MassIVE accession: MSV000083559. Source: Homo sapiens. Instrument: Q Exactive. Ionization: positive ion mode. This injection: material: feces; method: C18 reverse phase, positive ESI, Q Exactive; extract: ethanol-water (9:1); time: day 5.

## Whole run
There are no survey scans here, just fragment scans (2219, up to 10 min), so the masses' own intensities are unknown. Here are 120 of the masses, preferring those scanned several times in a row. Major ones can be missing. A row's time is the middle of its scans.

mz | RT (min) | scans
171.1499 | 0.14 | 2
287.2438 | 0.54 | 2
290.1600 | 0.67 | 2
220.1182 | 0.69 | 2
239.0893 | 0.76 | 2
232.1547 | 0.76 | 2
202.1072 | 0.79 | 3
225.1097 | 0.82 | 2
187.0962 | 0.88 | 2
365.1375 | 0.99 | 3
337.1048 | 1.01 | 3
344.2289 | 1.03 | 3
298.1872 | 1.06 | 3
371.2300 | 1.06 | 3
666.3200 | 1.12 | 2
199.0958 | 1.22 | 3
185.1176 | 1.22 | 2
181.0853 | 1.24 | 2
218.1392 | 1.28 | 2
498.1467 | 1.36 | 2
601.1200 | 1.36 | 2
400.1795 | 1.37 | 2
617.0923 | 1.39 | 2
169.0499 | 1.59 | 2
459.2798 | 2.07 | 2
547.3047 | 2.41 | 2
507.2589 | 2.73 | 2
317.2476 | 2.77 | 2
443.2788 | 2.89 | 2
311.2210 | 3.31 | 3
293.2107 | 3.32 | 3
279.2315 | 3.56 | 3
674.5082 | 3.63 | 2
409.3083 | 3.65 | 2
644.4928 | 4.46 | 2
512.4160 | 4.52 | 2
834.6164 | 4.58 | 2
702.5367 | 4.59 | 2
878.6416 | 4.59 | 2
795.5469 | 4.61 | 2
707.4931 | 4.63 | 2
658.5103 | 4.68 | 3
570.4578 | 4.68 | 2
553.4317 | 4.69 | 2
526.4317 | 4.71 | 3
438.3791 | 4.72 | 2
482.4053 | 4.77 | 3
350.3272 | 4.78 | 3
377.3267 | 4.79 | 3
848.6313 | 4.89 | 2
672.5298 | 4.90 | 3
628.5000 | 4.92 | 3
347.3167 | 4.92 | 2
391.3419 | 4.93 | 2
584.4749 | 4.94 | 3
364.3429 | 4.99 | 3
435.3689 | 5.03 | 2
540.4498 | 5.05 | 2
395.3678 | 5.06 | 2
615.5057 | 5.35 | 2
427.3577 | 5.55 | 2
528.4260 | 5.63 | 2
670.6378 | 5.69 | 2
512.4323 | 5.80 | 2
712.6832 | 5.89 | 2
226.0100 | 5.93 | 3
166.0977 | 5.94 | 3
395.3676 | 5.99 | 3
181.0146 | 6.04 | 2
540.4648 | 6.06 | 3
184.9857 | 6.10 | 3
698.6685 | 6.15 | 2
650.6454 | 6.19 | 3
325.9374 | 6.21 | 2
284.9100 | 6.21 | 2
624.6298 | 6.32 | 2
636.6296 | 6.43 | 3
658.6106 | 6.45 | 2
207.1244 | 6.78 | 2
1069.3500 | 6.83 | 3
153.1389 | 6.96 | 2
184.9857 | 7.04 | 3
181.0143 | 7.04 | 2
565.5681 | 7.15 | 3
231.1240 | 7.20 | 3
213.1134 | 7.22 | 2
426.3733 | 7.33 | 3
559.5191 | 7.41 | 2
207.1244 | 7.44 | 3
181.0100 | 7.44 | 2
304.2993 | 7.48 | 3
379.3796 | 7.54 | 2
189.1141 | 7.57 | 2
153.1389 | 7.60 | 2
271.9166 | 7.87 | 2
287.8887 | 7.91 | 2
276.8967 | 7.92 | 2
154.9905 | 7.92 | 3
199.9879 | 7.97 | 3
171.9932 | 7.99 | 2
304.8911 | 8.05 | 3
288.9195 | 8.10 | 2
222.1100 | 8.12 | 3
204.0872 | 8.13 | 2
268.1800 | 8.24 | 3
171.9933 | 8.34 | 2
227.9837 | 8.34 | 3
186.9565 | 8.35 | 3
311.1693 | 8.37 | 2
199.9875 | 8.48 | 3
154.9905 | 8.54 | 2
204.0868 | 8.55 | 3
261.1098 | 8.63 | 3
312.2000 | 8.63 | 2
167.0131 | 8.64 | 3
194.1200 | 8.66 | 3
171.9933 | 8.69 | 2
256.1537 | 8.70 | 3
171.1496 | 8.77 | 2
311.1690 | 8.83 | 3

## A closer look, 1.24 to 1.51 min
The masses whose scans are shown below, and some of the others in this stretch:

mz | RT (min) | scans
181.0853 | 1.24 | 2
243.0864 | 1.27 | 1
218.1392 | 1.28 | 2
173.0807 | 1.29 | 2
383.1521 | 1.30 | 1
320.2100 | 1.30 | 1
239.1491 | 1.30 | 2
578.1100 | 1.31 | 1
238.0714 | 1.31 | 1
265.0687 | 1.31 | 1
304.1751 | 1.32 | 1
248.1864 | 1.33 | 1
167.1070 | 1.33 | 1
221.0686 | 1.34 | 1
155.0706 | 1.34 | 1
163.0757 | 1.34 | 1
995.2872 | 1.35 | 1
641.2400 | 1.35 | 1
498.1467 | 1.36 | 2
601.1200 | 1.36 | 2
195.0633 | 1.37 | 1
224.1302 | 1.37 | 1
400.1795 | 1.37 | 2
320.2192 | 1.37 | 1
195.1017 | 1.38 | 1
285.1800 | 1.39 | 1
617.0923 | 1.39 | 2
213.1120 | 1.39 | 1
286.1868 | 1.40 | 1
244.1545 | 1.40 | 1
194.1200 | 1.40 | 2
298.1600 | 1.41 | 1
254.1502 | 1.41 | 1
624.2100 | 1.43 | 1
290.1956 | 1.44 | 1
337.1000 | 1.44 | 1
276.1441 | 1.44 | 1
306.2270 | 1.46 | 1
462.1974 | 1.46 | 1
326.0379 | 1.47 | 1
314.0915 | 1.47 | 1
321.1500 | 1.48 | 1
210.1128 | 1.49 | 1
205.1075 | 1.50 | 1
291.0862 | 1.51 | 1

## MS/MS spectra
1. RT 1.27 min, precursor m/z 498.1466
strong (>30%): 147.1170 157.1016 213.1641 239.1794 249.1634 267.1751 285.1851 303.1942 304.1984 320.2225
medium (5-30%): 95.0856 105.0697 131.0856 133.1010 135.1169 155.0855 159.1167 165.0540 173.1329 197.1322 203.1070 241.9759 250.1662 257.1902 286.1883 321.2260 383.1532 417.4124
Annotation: Fragments with one fitting formula: 173.1329 C13H17+, 159.1167 C12H15+, 157.1016 C12H13+, 155.0855 C12H11+, 147.1170 C11H15+, 135.1169 C10H15+, 133.1010 C10H13+, 131.0856 C10H11+, 105.0697 C8H9+, 95.0856 C7H11+. Formula: undetermined. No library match.

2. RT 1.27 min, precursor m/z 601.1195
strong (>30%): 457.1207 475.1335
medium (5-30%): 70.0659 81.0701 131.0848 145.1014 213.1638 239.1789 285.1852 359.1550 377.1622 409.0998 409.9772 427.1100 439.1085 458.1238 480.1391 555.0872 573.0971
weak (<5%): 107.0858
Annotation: Fragments with one fitting formula: 145.1014 C11H13+, 81.0701 C6H9+, 70.0659 C4H8N+. Formula: undetermined. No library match.

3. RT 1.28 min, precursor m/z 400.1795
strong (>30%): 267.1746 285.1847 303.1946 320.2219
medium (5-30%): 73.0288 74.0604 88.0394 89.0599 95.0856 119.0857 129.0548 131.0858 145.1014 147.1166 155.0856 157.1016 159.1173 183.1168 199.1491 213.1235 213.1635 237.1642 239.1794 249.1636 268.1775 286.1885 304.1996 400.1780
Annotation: Mass differences fit SO3 to 320.2219. Fragments with one fitting formula: 159.1173 C12H15+, 157.1016 C12H13+, 155.0856 C12H11+, 147.1166 C11H15+, 145.1014 C11H13+, 131.0858 C10H11+, 119.0857 C9H11+, 95.0856 C7H11+, 89.0599 C4H9O2+, 88.0394 C3H6NO2+, 74.0604 C3H8NO+, 73.0288 C3H5O2+. Possible markers: 89.0599 (polyethylene glycol unit). Formula: undetermined. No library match.

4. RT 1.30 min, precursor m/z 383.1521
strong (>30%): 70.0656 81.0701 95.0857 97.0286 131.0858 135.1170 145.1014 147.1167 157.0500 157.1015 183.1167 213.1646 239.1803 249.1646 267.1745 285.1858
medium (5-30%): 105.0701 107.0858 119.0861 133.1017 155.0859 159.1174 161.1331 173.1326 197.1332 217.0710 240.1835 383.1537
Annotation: Fragments with one fitting formula: 173.1326 C13H17+, 161.1331 C12H17+, 159.1174 C12H15+, 157.1015 C12H13+, 155.0859 C12H11+, 147.1167 C11H15+, 145.1014 C11H13+, 135.1170 C10H15+, 133.1017 C10H13+, 131.0858 C10H11+, 119.0861 C9H11+, 107.0858 C8H11+, 105.0701 C8H9+, 95.0857 C7H11+, 81.0701 C6H9+, 70.0656 C4H8N+. Possible markers: 70.0656 (proline immonium). Formula: undetermined. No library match.

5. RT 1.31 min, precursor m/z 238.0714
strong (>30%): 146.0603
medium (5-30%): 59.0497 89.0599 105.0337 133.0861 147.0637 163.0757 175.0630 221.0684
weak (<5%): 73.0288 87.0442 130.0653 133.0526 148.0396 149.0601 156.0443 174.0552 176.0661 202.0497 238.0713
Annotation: Ion formula probably C11H12NO5+. This spectrum alone may not be enough to confirm it.
Fragment ions: 59.0497 C3H7O+ | 105.0337 C7H5O+ | 146.0603 C9H8NO+ (C2H4O4 lost) | 163.0757 C10H11O2+ (CHNO3 lost) | 175.0630 C10H9NO2+• | 238.0713 precursor

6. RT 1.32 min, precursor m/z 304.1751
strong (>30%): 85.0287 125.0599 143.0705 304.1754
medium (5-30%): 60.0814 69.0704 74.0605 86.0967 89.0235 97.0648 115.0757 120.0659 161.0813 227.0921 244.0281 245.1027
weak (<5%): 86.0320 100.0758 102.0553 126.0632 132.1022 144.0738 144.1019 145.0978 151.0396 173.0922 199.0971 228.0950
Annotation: acylcarnitine; CAR 7:1;O2; C14H25NO6; [M+H]+.
Fragment ions: 60.0814 C3H10N+ | 69.0704 C5H9+ | 74.0605 C3H8NO+ | 85.0287 C4H5O2+ | 86.0967 C5H12N+ | 89.0235 C3H5O3+ | 97.0648 C6H9O+ | 100.0758 C5H10NO+ | 102.0553 C4H8NO2+ | 115.0757 C6H11O2+ | 120.0659 C4H10NO3+ | 125.0599 C7H9O2+ | 132.1022 C6H14NO2+ | 143.0705 C7H11O3+ | 144.1019 C7H14NO2+ | 151.0396 C8H7O3+ | 161.0813 C7H13O4+ | 199.0971 C10H15O4+ | 227.0921 C11H15O5+ | 245.1027 C11H17O6+ (C3H9N lost) | 304.1754 precursor

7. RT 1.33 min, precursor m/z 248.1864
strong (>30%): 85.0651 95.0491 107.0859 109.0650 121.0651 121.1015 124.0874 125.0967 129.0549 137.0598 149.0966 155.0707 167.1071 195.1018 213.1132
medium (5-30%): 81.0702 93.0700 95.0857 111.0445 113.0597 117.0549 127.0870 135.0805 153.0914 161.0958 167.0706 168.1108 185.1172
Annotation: C12H26NO4+; most likely C12H22O4 as [M+NH4]+. No structure assigned.
Fragment ions: 81.0702 C6H9+ | 85.0651 C5H9O+ | 93.0700 C7H9+ | 95.0491 C6H7O+ | 95.0857 C7H11+ | 107.0859 C8H11+ | 109.0650 C7H9O+ | 111.0445 C6H7O2+ | 113.0597 C6H9O2+ | 117.0549 C5H9O3+ | 121.0651 C8H9O+ | 121.1015 C9H13+ | 125.0967 C8H13O+ | 129.0549 C6H9O3+ | 135.0805 C9H11O+ | 149.0966 C10H13O+ | 153.0914 C9H13O2+ | 167.1071 C10H15O2+ | 185.1172 C10H17O3+

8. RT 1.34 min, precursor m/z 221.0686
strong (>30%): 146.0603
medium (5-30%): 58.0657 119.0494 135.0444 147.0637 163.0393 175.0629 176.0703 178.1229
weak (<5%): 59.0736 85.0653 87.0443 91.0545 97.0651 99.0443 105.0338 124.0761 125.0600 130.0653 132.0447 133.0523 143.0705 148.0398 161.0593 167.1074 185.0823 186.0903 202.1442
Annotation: Mass differences fit CH2O2 to 175.0629. Fragments with one fitting formula: 58.0657 C3H8N+. Ranked ion formulas (unconfirmed): C7H14N2O4P+ 0.36. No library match.

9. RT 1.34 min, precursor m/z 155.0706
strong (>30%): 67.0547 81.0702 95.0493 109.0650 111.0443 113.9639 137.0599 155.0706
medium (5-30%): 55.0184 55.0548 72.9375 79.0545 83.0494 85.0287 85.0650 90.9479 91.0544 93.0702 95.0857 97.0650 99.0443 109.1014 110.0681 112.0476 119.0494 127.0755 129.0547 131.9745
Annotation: Ion formula C8H11O3+; adduct and structure open.
Fragment ions: 55.0184 C3H3O+ | 55.0548 C4H7+ | 67.0547 C5H7+ (C3H4O3 lost) | 79.0545 C6H7+ (C2H4O3 lost) | 81.0702 C6H9+ (C2H2O3 lost) | 83.0494 C5H7O+ (C3H4O2 lost) | 85.0287 C4H5O2+ (C4H6O lost) | 85.0650 C5H9O+ (C3H2O2 lost) | 91.0544 C7H7+ (CH2O2 + H2O lost) | 93.0702 C7H9+ (CH2O3 lost) | 95.0493 C6H7O+ (C2H4O2 lost) | 97.0650 C6H9O+ (C2H2O2 lost) | 99.0443 C5H7O2+ (C3H4O lost) | 109.0650 C7H9O+ (CH2O2 lost) | 111.0443 C6H7O2+ (C2H4O lost) | 119.0494 C8H7O+ (2 H2O lost) | 127.0755 C7H11O2+ (CO lost) | 129.0547 C6H9O3+ (C2H2 lost) | 137.0599 C8H9O2+ (H2O lost) | 155.0706 precursor

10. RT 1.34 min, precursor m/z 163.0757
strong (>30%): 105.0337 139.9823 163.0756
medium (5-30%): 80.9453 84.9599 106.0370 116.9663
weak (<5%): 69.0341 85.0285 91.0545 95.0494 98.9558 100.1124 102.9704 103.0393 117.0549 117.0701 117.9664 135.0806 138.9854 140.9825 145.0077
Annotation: Ion formula C10H11O2+; adduct and structure open. Possibly formed in the source.
Fragment ions: 105.0337 C7H5O+ (C3H6O lost) | 163.0756 precursor

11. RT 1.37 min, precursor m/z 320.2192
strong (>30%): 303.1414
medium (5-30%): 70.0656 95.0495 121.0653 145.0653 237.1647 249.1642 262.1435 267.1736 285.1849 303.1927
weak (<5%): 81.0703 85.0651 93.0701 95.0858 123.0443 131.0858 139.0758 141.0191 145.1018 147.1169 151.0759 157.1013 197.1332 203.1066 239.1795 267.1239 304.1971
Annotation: Mass differences fit NH3 to 303.1927. Fragments with one fitting formula: 95.0495 C6H7O+, 70.0656 C4H8N+. Formula: undetermined. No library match.

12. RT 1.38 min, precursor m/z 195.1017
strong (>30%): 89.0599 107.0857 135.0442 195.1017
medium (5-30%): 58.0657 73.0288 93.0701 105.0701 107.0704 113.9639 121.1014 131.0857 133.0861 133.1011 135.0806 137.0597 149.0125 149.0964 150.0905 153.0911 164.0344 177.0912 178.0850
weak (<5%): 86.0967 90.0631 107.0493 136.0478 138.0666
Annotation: Ion formula C11H15O3+; adduct and structure open.
Fragment ions: 73.0288 C3H5O2+ | 93.0701 C7H9+ | 105.0701 C8H9+ (C3H6O3 lost) | 107.0493 C7H7O+ (C4H8O2 lost) | 107.0704 C4H11O3+ (C7H4 lost) | 107.0857 C8H11+ (C3H4O3 lost) | 121.1014 C9H13+ (C2H2O3 lost) | 131.0857 C10H11+ (CH2O2 + H2O lost) | 133.1011 C10H13+ (CH2O3 lost) | 135.0442 C8H7O2+ (C3H8O lost) | 135.0806 C9H11O+ (C2H4O2 lost) | 137.0597 C8H9O2+ (C3H6O lost) | 149.0964 C10H13O+ (CH2O2 lost) | 153.0911 C9H13O2+ (C2H2O lost) | 177.0912 C11H13O2+ (H2O lost) | 195.1017 precursor

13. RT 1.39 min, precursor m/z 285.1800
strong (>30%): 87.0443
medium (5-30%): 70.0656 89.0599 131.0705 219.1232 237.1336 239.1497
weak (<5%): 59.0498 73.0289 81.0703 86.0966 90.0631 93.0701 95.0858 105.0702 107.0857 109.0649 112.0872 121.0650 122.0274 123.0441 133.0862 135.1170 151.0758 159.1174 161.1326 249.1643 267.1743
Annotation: Fragments with one fitting formula: 89.0599 C4H9O2+, 87.0443 C4H7O2+, 70.0656 C4H8N+. Formula: undetermined. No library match.

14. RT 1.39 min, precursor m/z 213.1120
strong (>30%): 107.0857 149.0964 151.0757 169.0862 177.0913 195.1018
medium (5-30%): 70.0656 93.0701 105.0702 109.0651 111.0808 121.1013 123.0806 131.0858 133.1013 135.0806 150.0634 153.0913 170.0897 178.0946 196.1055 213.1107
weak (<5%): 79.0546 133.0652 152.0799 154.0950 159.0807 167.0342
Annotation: Ion formula C11H17O4+; adduct and structure open.
Fragment ions: 79.0546 C6H7+ | 93.0701 C7H9+ | 105.0702 C8H9+ | 107.0857 C8H11+ | 109.0651 C7H9O+ | 111.0808 C7H11O+ | 121.1013 C9H13+ (C2H4O4 lost) | 123.0806 C8H11O+ (C3H6O3 lost) | 131.0858 C10H11+ | 133.0652 C9H9O+ | 133.1013 C10H13+ (CH4O4 lost) | 135.0806 C9H11O+ (C2H6O3 lost) | 149.0964 C10H13O+ (CH2O2 + H2O lost) | 151.0757 C9H11O2+ (C2H6O2 lost) | 153.0913 C9H13O2+ (C2H4O2 lost) | 159.0807 C11H11O+ (3 H2O lost) | 169.0862 C9H13O3+ (C2H4O lost) | 177.0913 C11H13O2+ (2 H2O lost) | 195.1018 C11H15O3+ (H2O lost) | 213.1107 precursor

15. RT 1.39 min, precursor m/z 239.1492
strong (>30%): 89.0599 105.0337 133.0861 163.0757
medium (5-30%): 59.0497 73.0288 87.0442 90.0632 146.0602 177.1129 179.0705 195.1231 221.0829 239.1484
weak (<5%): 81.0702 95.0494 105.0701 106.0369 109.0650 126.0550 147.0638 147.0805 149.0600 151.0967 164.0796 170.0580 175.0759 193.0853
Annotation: [M+H]+ of C10H22O6; probably pentaethylene glycol, OCCOCCOCCOCCOCCO or a near isomer. Likely class: Organooxygen compounds.
Fragment ions: 59.0497 C3H7O+ | 73.0288 C3H5O2+ | 87.0442 C4H7O2+ | 89.0599 C4H9O2+ | 95.0494 C6H7O+ | 105.0337 C7H5O+ | 109.0650 C7H9O+ | 133.0861 C6H13O3+ | 177.1129 C8H17O4+ (C2H6O2 lost) | 195.1231 C8H19O5+ (C2H4O lost) | 239.1484 precursor
Ranked candidates for C10H22O6 [M+H]+: pentaethylene glycol, OCCOCCOCCOCCOCCO (0.44) | not listed (0.56)

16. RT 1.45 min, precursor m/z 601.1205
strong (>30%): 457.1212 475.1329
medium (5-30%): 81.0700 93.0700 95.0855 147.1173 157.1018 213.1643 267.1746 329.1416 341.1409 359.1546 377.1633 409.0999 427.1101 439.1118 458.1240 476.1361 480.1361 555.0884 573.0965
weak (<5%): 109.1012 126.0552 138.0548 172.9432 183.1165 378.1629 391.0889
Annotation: Fragments with one fitting formula: 157.1018 C12H13+, 147.1173 C11H15+, 95.0855 C7H11+, 93.0700 C7H9+, 81.0700 C6H9+. Formula: undetermined. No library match.

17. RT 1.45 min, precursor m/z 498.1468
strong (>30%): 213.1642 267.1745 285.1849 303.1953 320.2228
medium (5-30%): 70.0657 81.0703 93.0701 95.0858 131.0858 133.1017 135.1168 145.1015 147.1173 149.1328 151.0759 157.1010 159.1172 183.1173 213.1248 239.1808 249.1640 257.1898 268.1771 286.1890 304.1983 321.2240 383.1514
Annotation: Fragments with one fitting formula: 159.1172 C12H15+, 157.1010 C12H13+, 149.1328 C11H17+, 147.1173 C11H15+, 145.1015 C11H13+, 135.1168 C10H15+, 133.1017 C10H13+, 131.0858 C10H11+, 95.0858 C7H11+, 93.0701 C7H9+, 81.0703 C6H9+, 70.0657 C4H8N+. Formula: undetermined. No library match.

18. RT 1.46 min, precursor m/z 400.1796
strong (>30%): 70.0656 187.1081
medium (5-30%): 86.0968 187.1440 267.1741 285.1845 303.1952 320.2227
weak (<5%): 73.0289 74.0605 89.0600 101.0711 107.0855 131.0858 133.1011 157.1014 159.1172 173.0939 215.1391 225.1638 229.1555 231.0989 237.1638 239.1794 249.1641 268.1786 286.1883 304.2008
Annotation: Ion formula probably C15H30NO11+. This scan alone may not settle the call. Much of the strong signal is not assigned to this ion.

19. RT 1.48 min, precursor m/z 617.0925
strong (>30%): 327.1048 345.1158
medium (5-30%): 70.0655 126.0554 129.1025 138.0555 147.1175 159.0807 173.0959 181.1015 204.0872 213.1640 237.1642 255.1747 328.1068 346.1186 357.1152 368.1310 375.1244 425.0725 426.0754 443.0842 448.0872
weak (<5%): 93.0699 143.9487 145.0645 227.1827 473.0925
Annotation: Fragments with one fitting formula: 147.1175 C11H15+, 138.0555 C7H8NO2+, 126.0554 C6H8NO2+, 70.0655 C4H8N+. Possible markers: 70.0655 (proline immonium). Formula: undetermined. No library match.

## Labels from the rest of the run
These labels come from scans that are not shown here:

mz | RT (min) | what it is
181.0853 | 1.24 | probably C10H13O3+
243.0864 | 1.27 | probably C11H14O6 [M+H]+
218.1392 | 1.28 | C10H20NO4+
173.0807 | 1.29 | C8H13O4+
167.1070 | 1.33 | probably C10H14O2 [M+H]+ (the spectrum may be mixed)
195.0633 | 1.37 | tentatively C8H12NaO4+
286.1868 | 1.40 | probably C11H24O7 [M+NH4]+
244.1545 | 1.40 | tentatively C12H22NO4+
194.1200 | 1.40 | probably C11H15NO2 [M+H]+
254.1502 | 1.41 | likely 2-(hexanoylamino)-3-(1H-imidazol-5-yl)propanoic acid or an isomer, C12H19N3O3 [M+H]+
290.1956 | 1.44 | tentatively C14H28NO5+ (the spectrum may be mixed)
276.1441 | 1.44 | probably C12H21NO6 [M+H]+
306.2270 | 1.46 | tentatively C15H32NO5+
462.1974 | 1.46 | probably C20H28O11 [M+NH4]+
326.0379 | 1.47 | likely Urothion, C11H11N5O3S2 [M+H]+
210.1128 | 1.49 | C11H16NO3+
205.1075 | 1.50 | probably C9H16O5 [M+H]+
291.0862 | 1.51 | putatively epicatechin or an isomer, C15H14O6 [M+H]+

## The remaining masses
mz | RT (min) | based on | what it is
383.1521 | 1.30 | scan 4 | unknown
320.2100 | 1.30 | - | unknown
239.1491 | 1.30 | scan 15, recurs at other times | likely pentaethylene glycol or an isomer, C10H22O6 [M+H]+, usually a lab contaminant (perhaps background, or a peak's tail)
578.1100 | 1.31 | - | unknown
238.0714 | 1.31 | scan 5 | tentatively C11H12NO5+
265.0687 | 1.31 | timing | probably [M+Na]+ of the molecule that gives 243.0864 (C11H14O6)
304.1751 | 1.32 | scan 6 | CAR 7:1;O2, C14H25NO6 [M+H]+
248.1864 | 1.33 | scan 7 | probably C12H22O4 [M+NH4]+
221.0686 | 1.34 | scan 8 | unknown
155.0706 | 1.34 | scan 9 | C8H11O3+
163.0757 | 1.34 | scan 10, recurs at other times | C10H11O2+ (perhaps background, or a peak's tail)
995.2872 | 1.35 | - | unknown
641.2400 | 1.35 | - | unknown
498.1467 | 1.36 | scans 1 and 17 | unknown
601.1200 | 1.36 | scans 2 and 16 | unknown
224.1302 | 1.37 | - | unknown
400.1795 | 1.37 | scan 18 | tentatively C15H30NO11+ (the spectrum may be mixed)
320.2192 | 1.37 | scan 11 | unknown
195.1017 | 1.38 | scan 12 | C11H15O3+
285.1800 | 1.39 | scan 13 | unknown
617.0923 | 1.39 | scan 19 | unknown
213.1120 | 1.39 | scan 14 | C11H17O4+
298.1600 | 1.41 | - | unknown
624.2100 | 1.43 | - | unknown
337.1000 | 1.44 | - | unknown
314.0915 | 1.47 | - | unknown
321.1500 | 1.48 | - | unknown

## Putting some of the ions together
- At 1.27 min, 2 masses probably come from one molecule, C11H14O6: 243.0864 [M+H]+ and 265.0687 [M+Na]+.